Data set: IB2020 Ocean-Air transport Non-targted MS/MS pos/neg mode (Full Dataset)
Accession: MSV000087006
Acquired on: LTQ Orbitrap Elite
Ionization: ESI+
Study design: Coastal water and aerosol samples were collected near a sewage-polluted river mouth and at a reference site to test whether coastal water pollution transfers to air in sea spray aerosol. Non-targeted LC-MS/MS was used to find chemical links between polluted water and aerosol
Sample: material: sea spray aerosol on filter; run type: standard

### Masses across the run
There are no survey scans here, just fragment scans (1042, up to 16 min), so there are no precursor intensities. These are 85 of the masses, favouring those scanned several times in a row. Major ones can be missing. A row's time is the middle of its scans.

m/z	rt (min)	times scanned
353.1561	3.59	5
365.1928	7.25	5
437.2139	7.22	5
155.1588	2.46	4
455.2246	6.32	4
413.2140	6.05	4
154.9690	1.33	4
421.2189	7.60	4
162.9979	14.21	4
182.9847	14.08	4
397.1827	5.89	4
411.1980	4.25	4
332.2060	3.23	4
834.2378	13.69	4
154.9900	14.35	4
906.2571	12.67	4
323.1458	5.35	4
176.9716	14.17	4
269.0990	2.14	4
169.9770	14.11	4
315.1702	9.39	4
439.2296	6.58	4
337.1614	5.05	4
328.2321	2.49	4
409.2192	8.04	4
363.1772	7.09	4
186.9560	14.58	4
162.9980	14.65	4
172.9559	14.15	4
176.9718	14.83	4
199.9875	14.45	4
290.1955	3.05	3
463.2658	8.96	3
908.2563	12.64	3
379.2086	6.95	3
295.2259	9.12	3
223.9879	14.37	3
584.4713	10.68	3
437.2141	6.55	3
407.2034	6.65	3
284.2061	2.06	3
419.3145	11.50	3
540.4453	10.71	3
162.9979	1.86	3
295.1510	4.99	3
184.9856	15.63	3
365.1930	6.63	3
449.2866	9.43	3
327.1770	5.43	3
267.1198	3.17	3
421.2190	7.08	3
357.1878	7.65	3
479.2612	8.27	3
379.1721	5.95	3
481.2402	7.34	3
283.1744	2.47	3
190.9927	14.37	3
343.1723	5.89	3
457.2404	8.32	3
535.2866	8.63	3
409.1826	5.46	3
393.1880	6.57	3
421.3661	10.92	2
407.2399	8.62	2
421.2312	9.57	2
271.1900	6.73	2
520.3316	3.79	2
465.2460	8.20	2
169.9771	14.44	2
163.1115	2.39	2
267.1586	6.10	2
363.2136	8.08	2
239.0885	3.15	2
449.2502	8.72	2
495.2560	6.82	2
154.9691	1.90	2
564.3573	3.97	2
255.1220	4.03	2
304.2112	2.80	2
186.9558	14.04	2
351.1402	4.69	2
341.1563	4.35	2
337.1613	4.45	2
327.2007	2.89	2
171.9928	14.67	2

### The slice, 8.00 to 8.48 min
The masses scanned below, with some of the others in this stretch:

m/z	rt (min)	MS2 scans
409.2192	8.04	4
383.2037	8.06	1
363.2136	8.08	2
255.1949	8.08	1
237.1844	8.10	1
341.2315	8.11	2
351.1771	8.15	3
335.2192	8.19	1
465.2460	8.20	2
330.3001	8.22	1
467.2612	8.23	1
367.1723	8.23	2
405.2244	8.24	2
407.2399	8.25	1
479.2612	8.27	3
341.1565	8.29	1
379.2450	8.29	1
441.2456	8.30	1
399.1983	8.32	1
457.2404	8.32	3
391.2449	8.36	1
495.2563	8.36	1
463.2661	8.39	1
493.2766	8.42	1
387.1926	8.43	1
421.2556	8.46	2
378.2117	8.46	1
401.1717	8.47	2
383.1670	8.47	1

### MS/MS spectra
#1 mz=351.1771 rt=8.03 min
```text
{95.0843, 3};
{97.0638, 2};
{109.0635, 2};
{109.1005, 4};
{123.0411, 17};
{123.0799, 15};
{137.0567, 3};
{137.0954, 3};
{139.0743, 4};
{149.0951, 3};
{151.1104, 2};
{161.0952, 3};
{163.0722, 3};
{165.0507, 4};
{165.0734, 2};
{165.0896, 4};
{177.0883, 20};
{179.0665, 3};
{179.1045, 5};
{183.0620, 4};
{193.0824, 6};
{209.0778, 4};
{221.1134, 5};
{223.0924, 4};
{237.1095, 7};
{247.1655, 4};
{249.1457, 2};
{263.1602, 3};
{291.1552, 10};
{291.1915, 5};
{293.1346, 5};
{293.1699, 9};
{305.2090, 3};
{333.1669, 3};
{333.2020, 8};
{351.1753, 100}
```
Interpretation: Tentative composition C17H28NaO6+. (p = 0.65).
Annotated peaks:
  95.0843 C7H11+
  97.0638 C6H9O+
  109.0635 C7H9O+
  109.1005 C8H13+
  123.0411 C5H8NaO2+
  137.0567 C6H10NaO2+
  137.0954 C9H13O+
  139.0743 C8H11O2+
  149.0951 C10H13O+
  151.1104 C10H15O+
  161.0952 C11H13O+
  163.0722 C8H12NaO2+
  165.0507 C7H10NaO3+
  165.0896 C10H13O2+
  177.0883 C9H14NaO2+
  179.0665 C8H12NaO3+
  179.1045 C9H16NaO2+
  183.0620 C7H12NaO4+
  193.0824 C9H14NaO3+
  209.0778 C9H14NaO4+
  221.1134 C11H18NaO3+
  223.0924 C10H16NaO4+
  247.1655 C14H24NaO2+
  263.1602 C14H24NaO3+ loss of C3H4O3
  291.1552 C15H24NaO4+ loss of C2H4O2
  293.1346 C14H22NaO5+ loss of C3H6O
  293.1699 C15H26NaO4+ loss of C2H2O2
  333.1669 C17H26NaO5+ loss of H2O
  351.1753 C17H28NaO6+ precursor

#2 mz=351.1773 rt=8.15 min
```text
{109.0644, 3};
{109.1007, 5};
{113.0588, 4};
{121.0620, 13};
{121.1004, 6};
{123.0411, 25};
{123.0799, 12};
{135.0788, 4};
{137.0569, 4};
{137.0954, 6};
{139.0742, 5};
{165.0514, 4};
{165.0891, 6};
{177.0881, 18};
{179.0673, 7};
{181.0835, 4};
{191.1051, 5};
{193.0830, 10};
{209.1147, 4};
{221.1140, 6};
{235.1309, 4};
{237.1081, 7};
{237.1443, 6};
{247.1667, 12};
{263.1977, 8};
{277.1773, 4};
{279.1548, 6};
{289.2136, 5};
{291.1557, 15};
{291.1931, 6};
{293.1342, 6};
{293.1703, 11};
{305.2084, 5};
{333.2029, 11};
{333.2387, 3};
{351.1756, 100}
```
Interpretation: Tentative composition C17H28NaO6+. This scan alone may not settle the call. (p = 0.73).
Annotated peaks:
  109.0644 C7H9O+
  109.1007 C8H13+
  113.0588 C6H9O2+
  121.0620 C6H10NaO+
  121.1004 C9H13+
  123.0411 C5H8NaO2+
  135.0788 C9H11O+
  137.0569 C6H10NaO2+
  137.0954 C9H13O+
  139.0742 C8H11O2+
  165.0514 C7H10NaO3+
  177.0881 C9H14NaO2+
  179.0673 C8H12NaO3+
  181.0835 C8H14NaO3+
  191.1051 C12H15O2+
  193.0830 C9H14NaO3+
  209.1147 C10H18NaO3+
  221.1140 C11H18NaO3+
  237.1081 C11H18NaO4+
  237.1443 C12H22NaO3+
  277.1773 C15H26NaO3+ loss of C2H2O3
  279.1548 C14H24NaO4+ loss of C3H4O2
  291.1557 C15H24NaO4+ loss of C2H4O2
  293.1342 C14H22NaO5+ loss of C3H6O
  293.1703 C15H26NaO4+ loss of C2H2O2
  351.1756 C17H28NaO6+ precursor

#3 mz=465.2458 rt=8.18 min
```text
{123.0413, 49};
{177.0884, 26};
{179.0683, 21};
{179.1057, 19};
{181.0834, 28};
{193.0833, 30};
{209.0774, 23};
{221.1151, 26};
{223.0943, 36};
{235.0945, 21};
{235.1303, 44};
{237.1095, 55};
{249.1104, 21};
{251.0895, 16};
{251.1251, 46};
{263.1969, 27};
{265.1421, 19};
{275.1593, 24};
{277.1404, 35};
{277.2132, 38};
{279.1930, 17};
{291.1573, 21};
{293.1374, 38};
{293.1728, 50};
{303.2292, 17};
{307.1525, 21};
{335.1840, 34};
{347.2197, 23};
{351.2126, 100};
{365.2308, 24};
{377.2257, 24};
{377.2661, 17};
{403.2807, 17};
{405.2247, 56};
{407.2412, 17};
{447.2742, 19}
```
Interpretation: Tentative composition C23H38NaO8+. This scan alone may not settle the call. (p = 0.79).
Annotated peaks:
  123.0413 C5H8NaO2+
  177.0884 C9H14NaO2+
  179.1057 C11H15O2+
  181.0834 C8H14NaO3+
  193.0833 C9H14NaO3+
  209.0774 C9H14NaO4+
  263.1969 C15H28NaO2+
  265.1421 C15H21O4+
  275.1593 C15H24NaO3+
  293.1374 C16H21O5+
  377.2257 C20H34NaO5+ loss of C3H4O3

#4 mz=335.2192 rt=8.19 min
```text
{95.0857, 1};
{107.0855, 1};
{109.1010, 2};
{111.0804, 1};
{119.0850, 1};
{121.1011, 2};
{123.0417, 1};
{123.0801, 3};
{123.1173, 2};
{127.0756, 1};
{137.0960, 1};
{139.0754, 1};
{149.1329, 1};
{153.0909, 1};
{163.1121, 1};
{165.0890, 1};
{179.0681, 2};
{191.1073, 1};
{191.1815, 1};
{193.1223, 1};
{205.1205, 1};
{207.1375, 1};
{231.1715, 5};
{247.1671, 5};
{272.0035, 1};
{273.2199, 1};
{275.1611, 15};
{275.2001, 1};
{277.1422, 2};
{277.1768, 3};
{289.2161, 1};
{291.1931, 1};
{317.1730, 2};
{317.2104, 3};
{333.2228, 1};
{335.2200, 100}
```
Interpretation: Tentative composition C20H31O4+. (p = 0.85).
Annotated peaks:
  95.0857 C7H11+
  107.0855 C8H11+
  109.1010 C8H13+
  111.0804 C7H11O+
  119.0850 C9H11+
  121.1011 C9H13+
  123.1173 C9H15+
  127.0756 C7H11O2+
  137.0960 C9H13O+
  139.0754 C8H11O2+
  149.1329 C11H17+
  153.0909 C9H13O2+
  163.1121 C11H15O+
  191.1073 C12H15O2+
  193.1223 C12H17O2+
  205.1205 C13H17O2+
  207.1375 C13H19O2+
  247.1671 C16H23O2+ loss of C4H8O2
  273.2199 C19H29O+ loss of CH2O3
  275.1611 C17H23O3+ loss of C3H8O
  275.2001 C18H27O2+ loss of C2H4O2
  277.1422 C16H21O4+ loss of C4H10
  277.1768 C17H25O3+ loss of C3H6O
  289.2161 C19H29O2+ loss of CH2O2
  291.1931 C18H27O3+ loss of C2H4O
  317.2104 C20H29O3+ loss of H2O
  335.2200 C20H31O4+ precursor

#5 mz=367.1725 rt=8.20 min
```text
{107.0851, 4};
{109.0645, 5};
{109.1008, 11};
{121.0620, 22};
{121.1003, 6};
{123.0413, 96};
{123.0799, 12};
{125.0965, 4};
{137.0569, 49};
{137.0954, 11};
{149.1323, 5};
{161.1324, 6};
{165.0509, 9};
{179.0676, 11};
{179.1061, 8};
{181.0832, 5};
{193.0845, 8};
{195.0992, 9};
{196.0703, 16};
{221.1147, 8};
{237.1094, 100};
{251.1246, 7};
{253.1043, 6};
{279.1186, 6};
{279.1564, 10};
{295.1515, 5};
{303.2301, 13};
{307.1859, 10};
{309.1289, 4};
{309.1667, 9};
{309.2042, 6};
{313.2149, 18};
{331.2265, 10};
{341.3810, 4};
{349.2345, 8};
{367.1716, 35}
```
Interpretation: C17H28NaO7+; most likely C17H28O7 as [M+Na]+. No structure assigned. This scan alone may not settle the call. (p = 0.76).
Annotated peaks:
  107.0851 C8H11+
  109.0645 C7H9O+
  109.1008 C8H13+
  121.0620 C6H10NaO+
  121.1003 C9H13+
  123.0413 C5H8NaO2+
  125.0965 C8H13O+
  137.0569 C6H10NaO2+
  137.0954 C9H13O+
  149.1323 C11H17+
  161.1324 C12H17+
  165.0509 C7H10NaO3+
  179.0676 C8H12NaO3+
  179.1061 C11H15O2+
  181.0832 C8H14NaO3+
  193.0845 C11H13O3+
  195.0992 C9H16NaO3+
  221.1147 C11H18NaO3+
  251.1246 C12H20NaO4+
  279.1186 C13H20NaO5+ loss of C4H8O2
  309.1289 C14H22NaO6+ loss of C3H6O
  367.1716 C17H28NaO7+ precursor

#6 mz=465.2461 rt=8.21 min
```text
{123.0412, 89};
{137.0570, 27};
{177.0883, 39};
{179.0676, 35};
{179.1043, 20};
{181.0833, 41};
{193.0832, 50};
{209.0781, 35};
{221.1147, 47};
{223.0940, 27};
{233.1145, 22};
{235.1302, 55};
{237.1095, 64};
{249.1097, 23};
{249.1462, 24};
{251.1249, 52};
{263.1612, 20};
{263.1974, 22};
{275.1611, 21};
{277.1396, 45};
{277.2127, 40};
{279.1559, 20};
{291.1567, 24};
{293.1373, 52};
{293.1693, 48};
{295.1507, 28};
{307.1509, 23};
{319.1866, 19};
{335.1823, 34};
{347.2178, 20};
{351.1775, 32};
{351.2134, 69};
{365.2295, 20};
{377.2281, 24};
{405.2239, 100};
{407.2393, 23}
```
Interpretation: Tentative composition C23H38NaO8+. This scan alone may not settle the call. (p = 0.80).
Annotated peaks:
  123.0412 C5H8NaO2+
  137.0570 C6H10NaO2+
  177.0883 C9H14NaO2+
  179.0676 C8H12NaO3+
  179.1043 C9H16NaO2+
  181.0833 C8H14NaO3+
  193.0832 C9H14NaO3+
  209.0781 C9H14NaO4+
  263.1974 C15H28NaO2+
  277.1396 C14H22NaO4+
  277.2127 C16H30NaO2+
  293.1373 C16H21O5+
  293.1693 C15H26NaO4+
  319.1866 C17H28NaO4+
  405.2239 C21H34NaO6+ loss of C2H4O2

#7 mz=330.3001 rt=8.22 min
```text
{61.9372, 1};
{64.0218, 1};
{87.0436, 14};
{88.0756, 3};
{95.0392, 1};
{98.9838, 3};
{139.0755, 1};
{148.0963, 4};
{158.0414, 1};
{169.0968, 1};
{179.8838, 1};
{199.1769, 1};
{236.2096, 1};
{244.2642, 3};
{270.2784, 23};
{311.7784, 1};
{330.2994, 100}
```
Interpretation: The ion is C19H40NO3+. (p = 0.98).
Candidates for C19H39NO3 [M+H]+, with the chance of each:
  CCCCCCCCCCCCCN(CCO)CCOC(C)=O (in silico), p=14%
  not listed, p=86%
Annotated peaks:
  87.0436 C4H7O2+
  88.0756 C4H10NO+
  139.0755 C8H11O2+
  148.0963 C6H14NO3+
  244.2642 C15H34NO+ loss of C4H6O2
  270.2784 C17H36NO+ loss of C2H4O2
  330.2994 C19H40NO3+ precursor

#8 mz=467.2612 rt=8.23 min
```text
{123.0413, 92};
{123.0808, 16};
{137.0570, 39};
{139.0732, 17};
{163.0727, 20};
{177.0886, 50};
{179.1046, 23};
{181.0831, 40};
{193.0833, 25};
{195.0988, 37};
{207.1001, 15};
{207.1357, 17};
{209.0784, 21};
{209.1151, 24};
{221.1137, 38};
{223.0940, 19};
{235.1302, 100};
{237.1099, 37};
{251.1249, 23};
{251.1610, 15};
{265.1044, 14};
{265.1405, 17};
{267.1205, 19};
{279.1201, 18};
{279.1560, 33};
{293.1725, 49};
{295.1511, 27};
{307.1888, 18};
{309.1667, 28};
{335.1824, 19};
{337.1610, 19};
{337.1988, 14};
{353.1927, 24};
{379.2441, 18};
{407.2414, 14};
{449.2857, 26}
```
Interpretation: Precursor loses C2H4O2 to 407.2414. Candidate ion formulas, none certain: C23H40NaO8+ 0.15. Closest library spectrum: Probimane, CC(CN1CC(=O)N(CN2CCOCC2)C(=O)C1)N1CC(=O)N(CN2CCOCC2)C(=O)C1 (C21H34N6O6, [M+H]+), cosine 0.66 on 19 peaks; too weak to name it.

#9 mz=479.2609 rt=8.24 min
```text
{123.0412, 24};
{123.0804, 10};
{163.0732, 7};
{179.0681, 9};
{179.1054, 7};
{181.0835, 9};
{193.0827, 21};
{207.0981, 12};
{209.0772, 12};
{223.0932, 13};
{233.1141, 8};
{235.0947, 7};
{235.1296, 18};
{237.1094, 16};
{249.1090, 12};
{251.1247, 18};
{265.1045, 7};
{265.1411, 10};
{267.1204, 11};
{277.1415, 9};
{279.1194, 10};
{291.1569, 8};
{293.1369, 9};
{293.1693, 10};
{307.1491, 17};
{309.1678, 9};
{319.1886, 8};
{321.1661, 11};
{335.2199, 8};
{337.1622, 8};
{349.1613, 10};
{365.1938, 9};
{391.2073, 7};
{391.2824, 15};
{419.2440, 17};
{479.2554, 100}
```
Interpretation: Candidate ion formulas, none certain: C24H40NaO8+ 0.15.

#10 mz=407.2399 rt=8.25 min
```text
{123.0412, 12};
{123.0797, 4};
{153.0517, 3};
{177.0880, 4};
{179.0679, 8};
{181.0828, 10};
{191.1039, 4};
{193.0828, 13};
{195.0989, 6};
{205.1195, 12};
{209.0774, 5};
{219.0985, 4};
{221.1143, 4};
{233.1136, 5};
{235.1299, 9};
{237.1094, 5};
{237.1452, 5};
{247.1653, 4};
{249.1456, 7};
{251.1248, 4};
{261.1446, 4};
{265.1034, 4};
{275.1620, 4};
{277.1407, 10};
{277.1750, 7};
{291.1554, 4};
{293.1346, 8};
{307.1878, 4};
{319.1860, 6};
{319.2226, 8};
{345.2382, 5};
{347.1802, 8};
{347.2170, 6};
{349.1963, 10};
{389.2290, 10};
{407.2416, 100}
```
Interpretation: Tentative composition C21H36NaO6+. This scan alone may not settle the call. (p = 0.71).
Annotated peaks:
  123.0412 C5H8NaO2+
  153.0517 C6H10NaO3+
  177.0880 C9H14NaO2+
  179.0679 C8H12NaO3+
  181.0828 C8H14NaO3+
  191.1039 C10H16NaO2+
  193.0828 C9H14NaO3+
  195.0989 C9H16NaO3+
  205.1195 C11H18NaO2+
  209.0774 C9H14NaO4+
  219.0985 C11H16NaO3+
  221.1143 C11H18NaO3+
  233.1136 C12H18NaO3+
  235.1299 C12H20NaO3+
  237.1452 C12H22NaO3+
  247.1653 C14H24NaO2+
  261.1446 C14H22NaO3+
  265.1034 C12H18NaO5+
  275.1620 C15H24NaO3+
  277.1407 C14H22NaO4+
  277.1750 C15H26NaO3+
  291.1554 C15H24NaO4+
  293.1346 C14H22NaO5+
  319.1860 C17H28NaO4+ loss of C4H8O2
  319.2226 C18H32NaO3+ loss of C3H4O3
  345.2382 C20H34NaO3+ loss of CH2O3
  347.1802 C18H28NaO5+ loss of C3H8O
  347.2170 C19H32NaO4+ loss of C2H4O2
  349.1963 C18H30NaO5+ loss of C3H6O
  389.2290 C21H34NaO5+ loss of H2O
  407.2416 C21H36NaO6+ precursor

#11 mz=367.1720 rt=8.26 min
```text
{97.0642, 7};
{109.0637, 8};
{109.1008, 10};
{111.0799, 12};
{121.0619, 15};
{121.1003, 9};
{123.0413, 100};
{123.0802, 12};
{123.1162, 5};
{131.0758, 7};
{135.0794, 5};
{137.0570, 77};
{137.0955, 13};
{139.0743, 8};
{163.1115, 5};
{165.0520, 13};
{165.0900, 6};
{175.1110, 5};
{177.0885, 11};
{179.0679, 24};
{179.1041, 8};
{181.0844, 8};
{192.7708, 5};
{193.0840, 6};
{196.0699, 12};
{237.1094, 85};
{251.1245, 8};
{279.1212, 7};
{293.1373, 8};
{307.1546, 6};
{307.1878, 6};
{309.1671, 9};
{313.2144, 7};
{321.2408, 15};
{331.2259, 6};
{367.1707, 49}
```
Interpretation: C17H28NaO7+; most likely C17H28O7 as [M+Na]+. No structure assigned. This scan alone may not settle the call. (p = 0.79).
Annotated peaks:
  97.0642 C6H9O+
  109.0637 C7H9O+
  109.1008 C8H13+
  111.0799 C7H11O+
  121.0619 C6H10NaO+
  121.1003 C9H13+
  123.0413 C5H8NaO2+
  123.1162 C9H15+
  135.0794 C9H11O+
  137.0570 C6H10NaO2+
  137.0955 C9H13O+
  139.0743 C8H11O2+
  163.1115 C11H15O+
  165.0520 C7H10NaO3+
  165.0900 C10H13O2+
  175.1110 C12H15O+
  177.0885 C9H14NaO2+
  179.0679 C8H12NaO3+
  179.1041 C9H16NaO2+
  181.0844 C10H13O3+
  251.1245 C12H20NaO4+
  293.1373 C16H21O5+
  307.1546 C17H23O5+
  367.1707 C17H28NaO7+ precursor

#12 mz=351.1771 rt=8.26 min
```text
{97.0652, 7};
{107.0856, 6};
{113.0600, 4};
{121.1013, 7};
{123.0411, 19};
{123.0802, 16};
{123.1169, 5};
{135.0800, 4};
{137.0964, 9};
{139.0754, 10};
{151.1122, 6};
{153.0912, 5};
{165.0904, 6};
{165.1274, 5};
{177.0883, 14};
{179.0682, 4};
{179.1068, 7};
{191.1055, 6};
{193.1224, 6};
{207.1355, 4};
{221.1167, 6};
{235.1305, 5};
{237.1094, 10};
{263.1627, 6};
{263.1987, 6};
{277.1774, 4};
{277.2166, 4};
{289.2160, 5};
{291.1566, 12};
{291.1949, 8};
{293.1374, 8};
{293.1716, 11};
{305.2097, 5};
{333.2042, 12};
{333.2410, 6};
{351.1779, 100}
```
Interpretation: Tentative composition C17H28NaO6+. (p = 0.65).
Annotated peaks:
  97.0652 C6H9O+
  107.0856 C8H11+
  113.0600 C6H9O2+
  121.1013 C9H13+
  123.0411 C5H8NaO2+
  123.1169 C9H15+
  135.0800 C9H11O+
  137.0964 C9H13O+
  139.0754 C8H11O2+
  151.1122 C10H15O+
  153.0912 C9H13O2+
  165.0904 C10H13O2+
  165.1274 C11H17O+
  177.0883 C9H14NaO2+
  179.1068 C11H15O2+
  191.1055 C12H15O2+
  193.1224 C12H17O2+
  221.1167 C13H17O3+
  277.1774 C15H26NaO3+ loss of C2H2O3
  291.1566 C15H24NaO4+ loss of C2H4O2
  351.1779 C17H28NaO6+ precursor

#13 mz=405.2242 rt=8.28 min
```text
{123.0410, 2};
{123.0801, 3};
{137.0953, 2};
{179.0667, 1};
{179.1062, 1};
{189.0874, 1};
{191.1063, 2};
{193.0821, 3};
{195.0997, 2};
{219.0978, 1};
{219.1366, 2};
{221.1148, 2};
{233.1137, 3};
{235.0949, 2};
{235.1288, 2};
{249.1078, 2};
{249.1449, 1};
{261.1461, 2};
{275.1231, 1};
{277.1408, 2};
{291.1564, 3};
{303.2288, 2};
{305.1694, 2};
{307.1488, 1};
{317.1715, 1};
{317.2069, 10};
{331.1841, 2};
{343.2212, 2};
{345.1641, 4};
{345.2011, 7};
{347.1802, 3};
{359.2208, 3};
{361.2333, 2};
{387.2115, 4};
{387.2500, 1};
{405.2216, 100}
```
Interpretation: C21H34NaO6+; most likely C21H34O6 as [M+Na]+. No structure assigned. (p = 0.92).
Annotated peaks:
  123.0410 C5H8NaO2+
  137.0953 C9H13O+
  179.0667 C8H12NaO3+
  179.1062 C11H15O2+
  189.0874 C10H14NaO2+
  191.1063 C12H15O2+
  193.0821 C9H14NaO3+
  219.0978 C11H16NaO3+
  219.1366 C14H19O2+
  233.1137 C12H18NaO3+
  235.1288 C12H20NaO3+
  249.1078 C12H18NaO4+
  249.1449 C13H22NaO3+
  275.1231 C14H20NaO4+
  305.1694 C16H26NaO4+
  307.1488 C15H24NaO5+ loss of C6H10O
  317.2069 C18H30NaO3+ loss of C3H4O3
  331.1841 C18H28NaO4+ loss of C3H6O2
  343.2212 C20H32NaO3+ loss of CH2O3
  345.1641 C18H26NaO5+ loss of C3H8O
  345.2011 C19H30NaO4+ loss of C2H4O2
  347.1802 C18H28NaO5+ loss of C3H6O
  361.2333 C20H34NaO4+ loss of CO2
  387.2115 C21H32NaO5+ loss of H2O
  405.2216 C21H34NaO6+ precursor

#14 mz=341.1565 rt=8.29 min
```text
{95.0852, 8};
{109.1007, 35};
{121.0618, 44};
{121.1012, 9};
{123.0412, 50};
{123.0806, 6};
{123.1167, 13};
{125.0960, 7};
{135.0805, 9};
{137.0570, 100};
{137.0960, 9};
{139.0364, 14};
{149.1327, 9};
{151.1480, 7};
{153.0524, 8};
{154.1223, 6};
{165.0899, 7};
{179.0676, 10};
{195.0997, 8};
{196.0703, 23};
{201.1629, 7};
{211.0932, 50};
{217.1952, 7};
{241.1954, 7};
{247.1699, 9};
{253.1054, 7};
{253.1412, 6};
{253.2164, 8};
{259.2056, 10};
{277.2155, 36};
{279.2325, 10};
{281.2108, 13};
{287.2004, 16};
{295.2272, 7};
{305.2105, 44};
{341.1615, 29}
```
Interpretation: Tentative composition C15H26NaO7+. (p = 0.58).
Annotated peaks:
  95.0852 C7H11+
  109.1007 C8H13+
  121.0618 C6H10NaO+
  121.1012 C9H13+
  123.0412 C5H8NaO2+
  123.1167 C9H15+
  125.0960 C8H13O+
  135.0805 C9H11O+
  137.0570 C6H10NaO2+
  137.0960 C9H13O+
  139.0364 C5H8NaO3+
  149.1327 C11H17+
  151.1480 C11H19+
  153.0524 C6H10NaO3+
  165.0899 C10H13O2+
  179.0676 C8H12NaO3+
  211.0932 C9H16NaO4+

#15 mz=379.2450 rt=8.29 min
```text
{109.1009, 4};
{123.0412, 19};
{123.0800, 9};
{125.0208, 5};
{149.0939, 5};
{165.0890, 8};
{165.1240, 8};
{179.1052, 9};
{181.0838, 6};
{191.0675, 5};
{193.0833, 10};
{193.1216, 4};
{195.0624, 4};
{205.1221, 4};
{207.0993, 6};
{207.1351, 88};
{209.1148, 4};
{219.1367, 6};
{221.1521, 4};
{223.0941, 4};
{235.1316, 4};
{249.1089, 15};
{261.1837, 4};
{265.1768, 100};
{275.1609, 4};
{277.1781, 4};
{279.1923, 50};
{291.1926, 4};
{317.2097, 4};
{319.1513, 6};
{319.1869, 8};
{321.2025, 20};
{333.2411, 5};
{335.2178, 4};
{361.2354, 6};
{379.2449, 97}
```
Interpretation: C20H36NaO5+; most likely C20H36O5 as [M+Na]+. No structure assigned. (p = 0.79).
Candidates for C20H36O5 [M+Na]+, with the chance of each:
  CCC1OC(=O)C(C)C(O)C(C)C(O)C(C)CC(C)C(=O)CCC1C, p=34%
  CCC1OC(=O)C(C)C(O)C(C)C(O)C(C)CCC(=O)C(C)CC1C, p=15%
  CCC1OC(=O)C(C)C(O)C(C)CC(C)CCC(=O)C(C)C(O)C1C, p=7%
  CCC1OC(=O)C(C)C(O)C(C)CC(C)CC(C)C(=O)CC(O)C1C, p=5%
  not listed, p=39%
Annotated peaks:
  109.1009 C8H13+
  123.0412 C5H8NaO2+
  125.0208 C4H6NaO3+
  149.0939 C8H14NaO+
  165.0890 C8H14NaO2+
  165.1240 C9H18NaO+
  179.1052 C11H15O2+
  191.0675 C9H12NaO3+
  193.0833 C9H14NaO3+
  207.1351 C11H20NaO2+
  221.1521 C14H21O2+
  249.1089 C12H18NaO4+
  319.1869 C17H28NaO4+ loss of C3H8O
  333.2411 C19H34NaO3+ loss of CH2O2
  361.2354 C20H34NaO4+ loss of H2O
  379.2449 C20H36NaO5+ precursor

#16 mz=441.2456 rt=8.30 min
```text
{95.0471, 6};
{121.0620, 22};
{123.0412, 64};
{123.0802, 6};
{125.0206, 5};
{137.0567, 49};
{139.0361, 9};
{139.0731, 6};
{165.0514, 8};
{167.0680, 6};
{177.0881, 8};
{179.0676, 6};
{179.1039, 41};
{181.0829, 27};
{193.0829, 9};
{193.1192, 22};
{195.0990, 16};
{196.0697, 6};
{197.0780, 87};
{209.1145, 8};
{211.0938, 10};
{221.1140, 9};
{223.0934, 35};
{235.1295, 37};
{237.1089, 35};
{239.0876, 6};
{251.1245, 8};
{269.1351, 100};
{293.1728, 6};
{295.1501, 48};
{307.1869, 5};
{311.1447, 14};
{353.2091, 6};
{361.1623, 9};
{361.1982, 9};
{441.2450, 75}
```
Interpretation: Tentative composition C21H38NaO8+. This ion alone may not settle the call. (p = 0.53).
Annotated peaks:
  95.0471 C4H8NaO+
  121.0620 C6H10NaO+
  123.0412 C5H8NaO2+
  125.0206 C4H6NaO3+
  137.0567 C6H10NaO2+
  139.0361 C5H8NaO3+
  139.0731 C6H12NaO2+
  165.0514 C7H10NaO3+
  167.0680 C7H12NaO3+
  177.0881 C9H14NaO2+
  179.0676 C8H12NaO3+
  179.1039 C9H16NaO2+
  181.0829 C8H14NaO3+
  193.0829 C9H14NaO3+
  193.1192 C10H18NaO2+
  195.0990 C9H16NaO3+
  197.0780 C8H14NaO4+
  209.1145 C10H18NaO3+
  211.0938 C9H16NaO4+
  221.1140 C11H18NaO3+
  223.0934 C10H16NaO4+
  235.1295 C12H20NaO3+
  237.1089 C11H18NaO4+
  239.0876 C10H16NaO5+
  251.1245 C12H20NaO4+
  269.1351 C12H22NaO5+
  293.1728 C15H26NaO4+
  295.1501 C14H24NaO5+
  311.1447 C14H24NaO6+
  441.2450 C21H38NaO8+ precursor

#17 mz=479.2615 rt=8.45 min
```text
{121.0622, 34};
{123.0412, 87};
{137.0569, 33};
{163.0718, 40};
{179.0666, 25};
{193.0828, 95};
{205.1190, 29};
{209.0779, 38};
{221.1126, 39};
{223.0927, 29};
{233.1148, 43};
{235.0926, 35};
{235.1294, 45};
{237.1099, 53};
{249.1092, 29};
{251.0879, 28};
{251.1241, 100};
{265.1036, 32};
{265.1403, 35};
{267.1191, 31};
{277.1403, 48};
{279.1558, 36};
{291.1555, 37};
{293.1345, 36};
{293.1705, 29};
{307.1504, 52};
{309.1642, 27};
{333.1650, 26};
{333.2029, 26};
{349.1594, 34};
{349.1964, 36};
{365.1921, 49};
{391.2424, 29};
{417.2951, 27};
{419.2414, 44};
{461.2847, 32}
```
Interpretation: Tentative composition C26H39O8+. This scan alone may not settle the call. Some main peaks are unassigned, so the spectrum may be mixed.

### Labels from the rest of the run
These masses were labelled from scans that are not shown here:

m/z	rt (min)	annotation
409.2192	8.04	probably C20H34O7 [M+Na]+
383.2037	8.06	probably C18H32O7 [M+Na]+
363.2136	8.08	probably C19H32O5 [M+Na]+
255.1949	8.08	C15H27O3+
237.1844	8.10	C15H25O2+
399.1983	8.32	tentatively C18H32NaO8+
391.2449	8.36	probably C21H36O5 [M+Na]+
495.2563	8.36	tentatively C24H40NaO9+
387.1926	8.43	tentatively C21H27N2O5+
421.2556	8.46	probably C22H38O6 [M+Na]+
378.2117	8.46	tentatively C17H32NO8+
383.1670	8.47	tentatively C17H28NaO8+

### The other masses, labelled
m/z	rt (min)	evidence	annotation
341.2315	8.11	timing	probably [M+H]+ of the molecule that gives 363.2136 (C19H32O5)
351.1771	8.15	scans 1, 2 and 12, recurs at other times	tentatively C17H28NaO6+ (perhaps background, or a peak's tail)
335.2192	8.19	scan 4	tentatively C20H31O4+
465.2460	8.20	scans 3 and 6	tentatively C23H38NaO8+
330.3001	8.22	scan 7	C19H40NO3+
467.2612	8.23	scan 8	unknown
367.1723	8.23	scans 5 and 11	probably C17H28O7 [M+Na]+
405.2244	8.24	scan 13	probably C21H34O6 [M+Na]+
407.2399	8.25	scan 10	tentatively C21H36NaO6+
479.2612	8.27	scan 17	tentatively C26H39O8+ (the spectrum may be mixed)
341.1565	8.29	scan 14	tentatively C15H26NaO7+
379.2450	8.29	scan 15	probably C20H36O5 [M+Na]+
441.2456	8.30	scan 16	tentatively C21H38NaO8+
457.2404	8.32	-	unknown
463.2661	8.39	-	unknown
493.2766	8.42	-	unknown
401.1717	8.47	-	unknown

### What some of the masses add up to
- At 8.08 min, 2 masses probably come from one molecule, C19H32O5: 363.2136 [M+Na]+ and 341.2315 [M+H]+.